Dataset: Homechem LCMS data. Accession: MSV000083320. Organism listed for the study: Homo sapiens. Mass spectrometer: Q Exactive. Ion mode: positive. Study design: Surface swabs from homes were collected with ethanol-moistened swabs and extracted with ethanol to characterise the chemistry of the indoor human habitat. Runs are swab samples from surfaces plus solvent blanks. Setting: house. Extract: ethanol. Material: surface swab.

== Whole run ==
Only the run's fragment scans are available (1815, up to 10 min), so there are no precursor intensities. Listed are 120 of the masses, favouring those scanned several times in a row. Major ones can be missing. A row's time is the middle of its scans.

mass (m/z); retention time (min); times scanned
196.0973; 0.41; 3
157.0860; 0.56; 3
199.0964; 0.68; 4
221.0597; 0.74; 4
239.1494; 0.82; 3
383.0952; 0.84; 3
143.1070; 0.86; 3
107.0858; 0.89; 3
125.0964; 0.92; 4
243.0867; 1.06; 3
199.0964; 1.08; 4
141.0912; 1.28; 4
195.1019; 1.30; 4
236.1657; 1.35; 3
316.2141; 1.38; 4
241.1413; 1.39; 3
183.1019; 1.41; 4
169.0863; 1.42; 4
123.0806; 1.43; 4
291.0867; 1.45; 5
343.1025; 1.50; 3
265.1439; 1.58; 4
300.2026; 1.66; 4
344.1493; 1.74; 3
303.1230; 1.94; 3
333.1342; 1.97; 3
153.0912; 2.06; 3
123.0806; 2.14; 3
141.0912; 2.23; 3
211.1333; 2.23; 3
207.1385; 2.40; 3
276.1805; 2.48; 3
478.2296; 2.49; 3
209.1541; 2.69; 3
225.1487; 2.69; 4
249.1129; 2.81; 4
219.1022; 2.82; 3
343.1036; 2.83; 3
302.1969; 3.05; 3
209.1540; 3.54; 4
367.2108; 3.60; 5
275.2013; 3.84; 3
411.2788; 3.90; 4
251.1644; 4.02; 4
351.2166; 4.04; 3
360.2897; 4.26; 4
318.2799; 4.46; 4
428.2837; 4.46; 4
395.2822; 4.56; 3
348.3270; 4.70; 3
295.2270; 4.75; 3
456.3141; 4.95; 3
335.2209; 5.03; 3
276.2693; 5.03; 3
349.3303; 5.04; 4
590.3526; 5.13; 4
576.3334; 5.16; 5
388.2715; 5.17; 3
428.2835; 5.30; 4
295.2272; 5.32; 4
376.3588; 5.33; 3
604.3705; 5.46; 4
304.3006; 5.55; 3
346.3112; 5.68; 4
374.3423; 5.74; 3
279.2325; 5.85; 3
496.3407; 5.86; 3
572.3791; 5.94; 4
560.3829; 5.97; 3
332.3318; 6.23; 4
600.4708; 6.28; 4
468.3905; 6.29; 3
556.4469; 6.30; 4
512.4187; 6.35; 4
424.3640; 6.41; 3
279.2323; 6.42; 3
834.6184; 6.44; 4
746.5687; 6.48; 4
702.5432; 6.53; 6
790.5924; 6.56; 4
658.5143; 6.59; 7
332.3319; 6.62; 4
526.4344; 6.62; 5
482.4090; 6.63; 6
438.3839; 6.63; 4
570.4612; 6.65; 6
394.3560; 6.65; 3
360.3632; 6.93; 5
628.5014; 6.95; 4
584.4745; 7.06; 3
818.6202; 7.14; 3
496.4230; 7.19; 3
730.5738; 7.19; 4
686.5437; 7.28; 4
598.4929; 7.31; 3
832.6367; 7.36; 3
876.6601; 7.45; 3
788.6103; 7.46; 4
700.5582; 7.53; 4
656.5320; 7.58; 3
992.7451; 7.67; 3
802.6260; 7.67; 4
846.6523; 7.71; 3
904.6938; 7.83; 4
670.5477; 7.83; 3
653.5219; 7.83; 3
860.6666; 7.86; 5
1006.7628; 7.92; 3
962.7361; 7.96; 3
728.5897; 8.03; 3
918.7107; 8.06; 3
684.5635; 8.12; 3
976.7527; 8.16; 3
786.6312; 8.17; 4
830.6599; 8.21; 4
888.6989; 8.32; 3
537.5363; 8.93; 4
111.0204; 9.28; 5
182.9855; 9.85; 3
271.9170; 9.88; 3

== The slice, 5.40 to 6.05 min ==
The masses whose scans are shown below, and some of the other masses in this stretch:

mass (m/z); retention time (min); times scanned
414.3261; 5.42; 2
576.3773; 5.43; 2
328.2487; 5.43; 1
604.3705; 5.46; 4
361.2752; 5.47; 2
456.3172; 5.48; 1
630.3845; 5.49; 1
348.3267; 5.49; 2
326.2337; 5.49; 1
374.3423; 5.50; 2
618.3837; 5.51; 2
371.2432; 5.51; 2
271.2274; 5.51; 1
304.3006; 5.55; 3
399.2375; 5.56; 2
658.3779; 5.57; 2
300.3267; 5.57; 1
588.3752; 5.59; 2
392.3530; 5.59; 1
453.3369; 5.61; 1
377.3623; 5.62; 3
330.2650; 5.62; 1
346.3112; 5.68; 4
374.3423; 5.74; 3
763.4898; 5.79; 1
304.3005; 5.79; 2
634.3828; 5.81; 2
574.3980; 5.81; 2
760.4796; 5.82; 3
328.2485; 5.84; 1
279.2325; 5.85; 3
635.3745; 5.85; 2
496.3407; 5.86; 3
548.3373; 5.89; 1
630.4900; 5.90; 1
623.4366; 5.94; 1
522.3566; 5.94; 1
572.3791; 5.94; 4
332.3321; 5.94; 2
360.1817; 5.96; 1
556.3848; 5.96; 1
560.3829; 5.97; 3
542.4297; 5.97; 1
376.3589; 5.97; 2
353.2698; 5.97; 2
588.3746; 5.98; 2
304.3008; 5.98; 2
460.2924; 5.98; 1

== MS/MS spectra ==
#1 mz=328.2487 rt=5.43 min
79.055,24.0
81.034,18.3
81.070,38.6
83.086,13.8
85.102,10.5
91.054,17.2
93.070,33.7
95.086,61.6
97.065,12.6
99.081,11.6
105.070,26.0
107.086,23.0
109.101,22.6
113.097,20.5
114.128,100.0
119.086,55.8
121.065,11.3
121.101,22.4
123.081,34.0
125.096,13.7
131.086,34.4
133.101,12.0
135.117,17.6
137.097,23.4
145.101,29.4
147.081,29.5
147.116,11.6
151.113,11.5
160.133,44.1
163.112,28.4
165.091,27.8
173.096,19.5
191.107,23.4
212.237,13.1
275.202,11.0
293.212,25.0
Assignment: Precursor loses H2O + NH3 to 293.212. Peaks explained: 114.128 C7H16N+, 95.086 C7H11+. Tentative composition C18H34NO4+.

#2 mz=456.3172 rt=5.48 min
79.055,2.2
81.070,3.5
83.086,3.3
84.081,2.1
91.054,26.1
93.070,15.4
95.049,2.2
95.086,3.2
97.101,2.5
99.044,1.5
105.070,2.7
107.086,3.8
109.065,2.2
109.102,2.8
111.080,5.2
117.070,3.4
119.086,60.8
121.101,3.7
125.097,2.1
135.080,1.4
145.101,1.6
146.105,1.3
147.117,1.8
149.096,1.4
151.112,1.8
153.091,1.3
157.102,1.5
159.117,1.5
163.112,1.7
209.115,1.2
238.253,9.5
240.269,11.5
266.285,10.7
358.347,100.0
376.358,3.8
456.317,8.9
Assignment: Small ions: 119.086 C9H11+, 111.080 C7H11O+, 93.070 C7H9+, 91.054 C7H7+. Commonly read as 91.054 (benzyl or tropylium), though other structures fit.

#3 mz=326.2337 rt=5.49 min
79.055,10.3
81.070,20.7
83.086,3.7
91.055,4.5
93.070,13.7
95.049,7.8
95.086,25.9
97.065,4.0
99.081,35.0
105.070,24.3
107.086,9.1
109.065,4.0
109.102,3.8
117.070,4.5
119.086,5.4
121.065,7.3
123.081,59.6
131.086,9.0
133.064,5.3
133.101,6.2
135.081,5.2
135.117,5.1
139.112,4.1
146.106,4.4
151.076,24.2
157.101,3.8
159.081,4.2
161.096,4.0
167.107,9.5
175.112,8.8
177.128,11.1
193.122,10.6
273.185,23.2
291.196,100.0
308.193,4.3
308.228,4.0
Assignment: Fragment formulas: 291.196 C18H27O3+, 123.081 C8H11O+. Composition C18H32NO4+; not identified further.

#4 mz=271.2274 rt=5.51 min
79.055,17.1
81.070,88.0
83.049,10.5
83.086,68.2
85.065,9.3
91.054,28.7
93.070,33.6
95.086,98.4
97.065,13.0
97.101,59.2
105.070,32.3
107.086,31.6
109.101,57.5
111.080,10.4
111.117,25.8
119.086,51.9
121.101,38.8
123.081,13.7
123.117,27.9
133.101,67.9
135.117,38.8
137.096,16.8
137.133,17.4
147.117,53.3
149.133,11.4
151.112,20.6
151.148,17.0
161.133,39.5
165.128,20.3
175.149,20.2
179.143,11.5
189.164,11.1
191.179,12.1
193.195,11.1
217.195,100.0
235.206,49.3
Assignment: Fragments: 217.195 C16H25+, 133.101 C10H13+, 97.101 C7H13+, 95.086 C7H11+, 83.086 C6H11+, 81.070 C6H9+. Level 3: related to the [M+H]+ ion of Nephrosteranic acid, CCCCCCCCCCCC1OC(=O)C(C)C1C(=O)O, with -CO (-27.9949 Da). That gives C16H30O3 ([M+H]+). The scaffold is a hypothesis.

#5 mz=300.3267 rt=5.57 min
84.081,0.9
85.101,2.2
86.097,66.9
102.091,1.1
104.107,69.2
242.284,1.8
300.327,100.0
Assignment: Fragment formulas: 104.107 C5H14NO+, 86.097 C5H12N+. Composition C19H42NO+; not identified further. Likely class: Organonitrogen compounds.

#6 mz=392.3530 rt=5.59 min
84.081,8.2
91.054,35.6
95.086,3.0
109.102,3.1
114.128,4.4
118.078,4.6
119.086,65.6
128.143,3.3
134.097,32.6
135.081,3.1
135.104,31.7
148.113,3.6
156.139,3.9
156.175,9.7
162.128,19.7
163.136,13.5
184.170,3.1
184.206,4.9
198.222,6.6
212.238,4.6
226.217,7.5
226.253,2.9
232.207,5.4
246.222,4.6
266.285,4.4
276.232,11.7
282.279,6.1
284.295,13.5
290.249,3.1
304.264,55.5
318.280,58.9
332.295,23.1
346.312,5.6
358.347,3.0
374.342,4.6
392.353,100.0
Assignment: Fragments: 318.280 C21H36NO+, 304.264 C20H34NO+, 119.086 C9H11+. Composition C25H46NO2+; not identified further.

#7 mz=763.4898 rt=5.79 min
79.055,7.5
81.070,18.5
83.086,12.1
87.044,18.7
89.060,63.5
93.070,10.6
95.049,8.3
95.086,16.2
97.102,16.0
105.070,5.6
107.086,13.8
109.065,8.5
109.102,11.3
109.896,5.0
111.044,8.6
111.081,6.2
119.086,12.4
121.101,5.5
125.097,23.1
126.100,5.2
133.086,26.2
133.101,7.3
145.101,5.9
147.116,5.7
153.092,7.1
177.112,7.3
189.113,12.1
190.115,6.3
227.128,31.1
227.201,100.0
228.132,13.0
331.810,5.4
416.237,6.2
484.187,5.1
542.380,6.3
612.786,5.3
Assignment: Small ions: 133.086 C6H13O3+, 125.097 C8H13O+, 89.060 C4H9O2+, 87.044 C4H7O2+, 81.070 C6H9+. Commonly read as 133.086 (polyethylene glycol unit), 89.060 (polyethylene glycol unit), though other structures fit.

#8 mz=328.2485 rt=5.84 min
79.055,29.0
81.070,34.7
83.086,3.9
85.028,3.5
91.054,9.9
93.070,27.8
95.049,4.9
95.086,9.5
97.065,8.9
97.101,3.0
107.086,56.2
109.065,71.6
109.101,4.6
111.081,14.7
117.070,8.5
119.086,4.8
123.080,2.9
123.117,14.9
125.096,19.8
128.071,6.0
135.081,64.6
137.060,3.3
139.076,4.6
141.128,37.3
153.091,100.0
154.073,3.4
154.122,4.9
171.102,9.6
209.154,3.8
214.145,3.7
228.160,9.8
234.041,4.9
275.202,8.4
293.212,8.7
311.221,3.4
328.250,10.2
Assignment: Fragments: 153.091 C9H13O2+, 141.128 C9H17O+, 135.081 C9H11O+, 109.065 C7H9O+, 107.086 C8H11+, 81.070 C6H9+. Composition C18H34NO4+; not identified further.

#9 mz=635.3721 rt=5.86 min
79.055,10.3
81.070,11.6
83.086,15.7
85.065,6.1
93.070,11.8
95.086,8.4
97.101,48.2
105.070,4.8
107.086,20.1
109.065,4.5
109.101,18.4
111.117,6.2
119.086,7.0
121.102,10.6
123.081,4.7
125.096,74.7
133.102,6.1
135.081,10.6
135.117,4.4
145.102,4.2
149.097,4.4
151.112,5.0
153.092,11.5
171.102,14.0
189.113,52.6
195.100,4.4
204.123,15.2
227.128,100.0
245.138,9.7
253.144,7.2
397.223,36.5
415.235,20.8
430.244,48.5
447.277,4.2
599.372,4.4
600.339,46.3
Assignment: Small ions: 125.096 C8H13O+, 109.101 C8H13+, 107.086 C8H11+, 97.101 C7H13+, 83.086 C6H11+.

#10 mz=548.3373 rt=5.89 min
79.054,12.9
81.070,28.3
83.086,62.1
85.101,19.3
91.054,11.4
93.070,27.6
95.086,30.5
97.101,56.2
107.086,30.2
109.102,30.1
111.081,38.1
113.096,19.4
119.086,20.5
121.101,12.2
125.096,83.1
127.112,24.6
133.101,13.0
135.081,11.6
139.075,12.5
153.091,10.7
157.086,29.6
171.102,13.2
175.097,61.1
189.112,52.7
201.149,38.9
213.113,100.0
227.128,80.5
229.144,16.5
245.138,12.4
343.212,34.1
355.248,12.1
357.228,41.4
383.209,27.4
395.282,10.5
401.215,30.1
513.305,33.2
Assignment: Small ions: 125.096 C8H13O+, 111.081 C7H11O+, 97.101 C7H13+, 95.086 C7H11+, 83.086 C6H11+. Formula candidates: C27H51NO8P+ 0.23.

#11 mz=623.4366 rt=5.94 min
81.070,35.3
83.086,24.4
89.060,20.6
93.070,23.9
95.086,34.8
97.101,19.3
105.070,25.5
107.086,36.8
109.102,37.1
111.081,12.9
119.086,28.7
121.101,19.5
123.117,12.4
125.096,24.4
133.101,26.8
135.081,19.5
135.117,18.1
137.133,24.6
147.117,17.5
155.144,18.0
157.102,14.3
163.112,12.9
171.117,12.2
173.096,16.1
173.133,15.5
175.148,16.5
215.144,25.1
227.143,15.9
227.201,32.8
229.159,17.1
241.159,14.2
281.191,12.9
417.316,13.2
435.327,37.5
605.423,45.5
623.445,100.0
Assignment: Small ions: 119.086 C9H11+, 109.102 C8H13+, 107.086 C8H11+, 95.086 C7H11+, 81.070 C6H9+.

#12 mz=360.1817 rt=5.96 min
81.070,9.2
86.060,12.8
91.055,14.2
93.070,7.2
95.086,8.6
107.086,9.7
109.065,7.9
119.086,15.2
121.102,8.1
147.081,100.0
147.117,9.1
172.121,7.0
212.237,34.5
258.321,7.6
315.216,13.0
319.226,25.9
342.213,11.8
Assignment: Assigned product ions: 147.117 C11H15+, 147.081 C10H11O+, 119.086 C9H11+, 107.086 C8H11+, 91.055 C7H7+, 81.070 C6H9+. Composition C20H26NO5+; not identified further.

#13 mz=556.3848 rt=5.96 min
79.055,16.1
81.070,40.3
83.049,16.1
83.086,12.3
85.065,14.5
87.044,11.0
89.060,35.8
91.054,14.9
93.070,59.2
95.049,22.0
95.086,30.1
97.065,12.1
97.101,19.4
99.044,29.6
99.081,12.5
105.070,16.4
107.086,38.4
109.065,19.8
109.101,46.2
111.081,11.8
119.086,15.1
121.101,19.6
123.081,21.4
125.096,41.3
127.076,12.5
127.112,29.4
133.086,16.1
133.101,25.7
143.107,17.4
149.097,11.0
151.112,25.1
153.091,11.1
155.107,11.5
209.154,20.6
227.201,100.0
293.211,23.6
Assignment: Likely formula C30H50O8 ([M+NH4]+, ion C30H54NO8+). This ion alone may not settle the call.

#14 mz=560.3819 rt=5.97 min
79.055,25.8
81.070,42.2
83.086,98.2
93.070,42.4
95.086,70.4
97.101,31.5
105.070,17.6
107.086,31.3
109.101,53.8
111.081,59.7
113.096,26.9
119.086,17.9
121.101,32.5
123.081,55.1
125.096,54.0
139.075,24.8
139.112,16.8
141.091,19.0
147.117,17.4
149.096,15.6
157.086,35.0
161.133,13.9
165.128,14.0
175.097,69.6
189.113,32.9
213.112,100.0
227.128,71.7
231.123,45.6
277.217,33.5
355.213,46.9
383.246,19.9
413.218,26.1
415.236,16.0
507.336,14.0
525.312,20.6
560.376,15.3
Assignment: Tentative composition C29H54NO9+.

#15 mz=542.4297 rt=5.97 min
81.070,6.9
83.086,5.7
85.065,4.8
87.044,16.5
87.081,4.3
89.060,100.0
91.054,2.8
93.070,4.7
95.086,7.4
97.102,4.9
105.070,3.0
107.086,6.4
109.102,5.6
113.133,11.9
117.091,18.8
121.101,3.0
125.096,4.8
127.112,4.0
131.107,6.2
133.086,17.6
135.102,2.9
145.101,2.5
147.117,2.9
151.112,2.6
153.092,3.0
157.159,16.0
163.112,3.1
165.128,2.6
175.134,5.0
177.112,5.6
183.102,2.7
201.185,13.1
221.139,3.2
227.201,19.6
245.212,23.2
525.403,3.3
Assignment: Tentative composition C27H60NO9+. A better scan would help confirm this.
Structure candidates for C27H56O9 [M+NH4]+, most likely first:
- CCCCCCCCCCCOCCOCCOCCOCCOCCOCCOCCOCCO, p=28%
- other, p=72%

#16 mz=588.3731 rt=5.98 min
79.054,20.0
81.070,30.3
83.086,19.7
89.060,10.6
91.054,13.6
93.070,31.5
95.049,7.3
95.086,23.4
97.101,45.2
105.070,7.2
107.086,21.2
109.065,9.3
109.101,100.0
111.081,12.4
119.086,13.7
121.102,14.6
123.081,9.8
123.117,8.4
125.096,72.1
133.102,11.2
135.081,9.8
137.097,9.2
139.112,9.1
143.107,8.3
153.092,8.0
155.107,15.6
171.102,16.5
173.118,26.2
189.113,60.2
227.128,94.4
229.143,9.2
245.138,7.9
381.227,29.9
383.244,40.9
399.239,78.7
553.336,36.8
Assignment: Precursor loses H2O + NH3 to 553.336. Peaks explained: 399.239 C21H35O7+, 227.128 C12H19O4+, 189.113 C9H17O4+, 125.096 C8H13O+, 109.101 C8H13+, 97.101 C7H13+. Tentative composition C30H54NO10+.

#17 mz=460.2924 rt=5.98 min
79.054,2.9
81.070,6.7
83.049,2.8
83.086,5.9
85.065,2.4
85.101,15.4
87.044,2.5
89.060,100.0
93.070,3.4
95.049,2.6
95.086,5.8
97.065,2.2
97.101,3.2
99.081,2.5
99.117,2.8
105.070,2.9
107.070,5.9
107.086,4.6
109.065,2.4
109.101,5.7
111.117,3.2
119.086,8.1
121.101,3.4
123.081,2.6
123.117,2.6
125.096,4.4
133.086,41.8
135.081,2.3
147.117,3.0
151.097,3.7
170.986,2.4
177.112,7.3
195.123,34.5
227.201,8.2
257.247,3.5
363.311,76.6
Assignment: Likely formula C23H38O8 ([M+NH4]+, ion C23H42NO8+). A better scan would help confirm this.

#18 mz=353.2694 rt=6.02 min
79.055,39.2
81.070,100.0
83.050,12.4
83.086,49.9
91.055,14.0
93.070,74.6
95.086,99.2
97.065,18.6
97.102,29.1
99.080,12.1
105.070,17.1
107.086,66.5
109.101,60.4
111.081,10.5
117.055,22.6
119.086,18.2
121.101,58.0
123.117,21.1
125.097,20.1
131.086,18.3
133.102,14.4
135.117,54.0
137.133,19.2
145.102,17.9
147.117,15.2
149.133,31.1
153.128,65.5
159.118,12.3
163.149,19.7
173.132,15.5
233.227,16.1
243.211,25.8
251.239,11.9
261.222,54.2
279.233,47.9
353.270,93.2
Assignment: Fragments: 95.086 C7H11+, 81.070 C6H9+. Tentatively the lipid MG 18:3 (C21H36O4, [M+H]+).

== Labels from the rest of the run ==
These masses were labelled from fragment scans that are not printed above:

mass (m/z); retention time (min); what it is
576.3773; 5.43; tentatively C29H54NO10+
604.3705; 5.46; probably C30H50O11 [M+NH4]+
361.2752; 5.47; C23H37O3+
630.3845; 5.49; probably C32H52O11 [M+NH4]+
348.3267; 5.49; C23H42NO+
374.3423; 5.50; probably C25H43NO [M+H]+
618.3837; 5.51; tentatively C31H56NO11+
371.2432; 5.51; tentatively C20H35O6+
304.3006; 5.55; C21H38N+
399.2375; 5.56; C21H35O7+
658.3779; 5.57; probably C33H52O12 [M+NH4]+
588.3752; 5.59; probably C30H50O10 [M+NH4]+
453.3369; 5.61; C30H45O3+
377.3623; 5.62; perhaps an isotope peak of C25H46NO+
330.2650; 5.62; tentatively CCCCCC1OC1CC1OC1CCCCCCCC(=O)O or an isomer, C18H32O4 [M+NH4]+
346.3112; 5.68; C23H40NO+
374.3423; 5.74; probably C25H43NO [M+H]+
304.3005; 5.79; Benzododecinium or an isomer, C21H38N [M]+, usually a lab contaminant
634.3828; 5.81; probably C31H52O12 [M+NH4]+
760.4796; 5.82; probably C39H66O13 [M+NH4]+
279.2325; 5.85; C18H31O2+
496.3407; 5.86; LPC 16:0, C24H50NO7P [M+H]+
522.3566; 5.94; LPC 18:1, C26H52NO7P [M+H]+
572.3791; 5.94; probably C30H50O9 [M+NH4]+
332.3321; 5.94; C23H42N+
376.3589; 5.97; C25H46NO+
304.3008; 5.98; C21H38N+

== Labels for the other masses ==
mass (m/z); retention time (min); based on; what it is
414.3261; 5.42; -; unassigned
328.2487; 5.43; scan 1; tentatively C18H34NO4+
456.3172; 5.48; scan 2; unassigned
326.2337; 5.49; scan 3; C18H32NO4+
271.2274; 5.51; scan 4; probably C16H30O3 [M+H]+
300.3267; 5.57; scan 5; C19H42NO+
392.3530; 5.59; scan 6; C25H46NO2+
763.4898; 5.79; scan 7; unassigned
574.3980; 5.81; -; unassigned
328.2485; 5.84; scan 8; C18H34NO4+
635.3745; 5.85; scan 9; unassigned
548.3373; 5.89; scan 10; unassigned
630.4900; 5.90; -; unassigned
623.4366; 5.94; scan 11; unassigned
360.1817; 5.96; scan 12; C20H26NO5+
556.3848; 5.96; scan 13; probably C30H50O8 [M+NH4]+
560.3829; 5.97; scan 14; tentatively C29H54NO9+
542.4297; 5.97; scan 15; tentatively C27H60NO9+
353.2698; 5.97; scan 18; tentatively MG 18:3, C21H36O4 [M+H]+
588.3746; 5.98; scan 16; tentatively C30H54NO10+
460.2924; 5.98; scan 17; probably C23H38O8 [M+NH4]+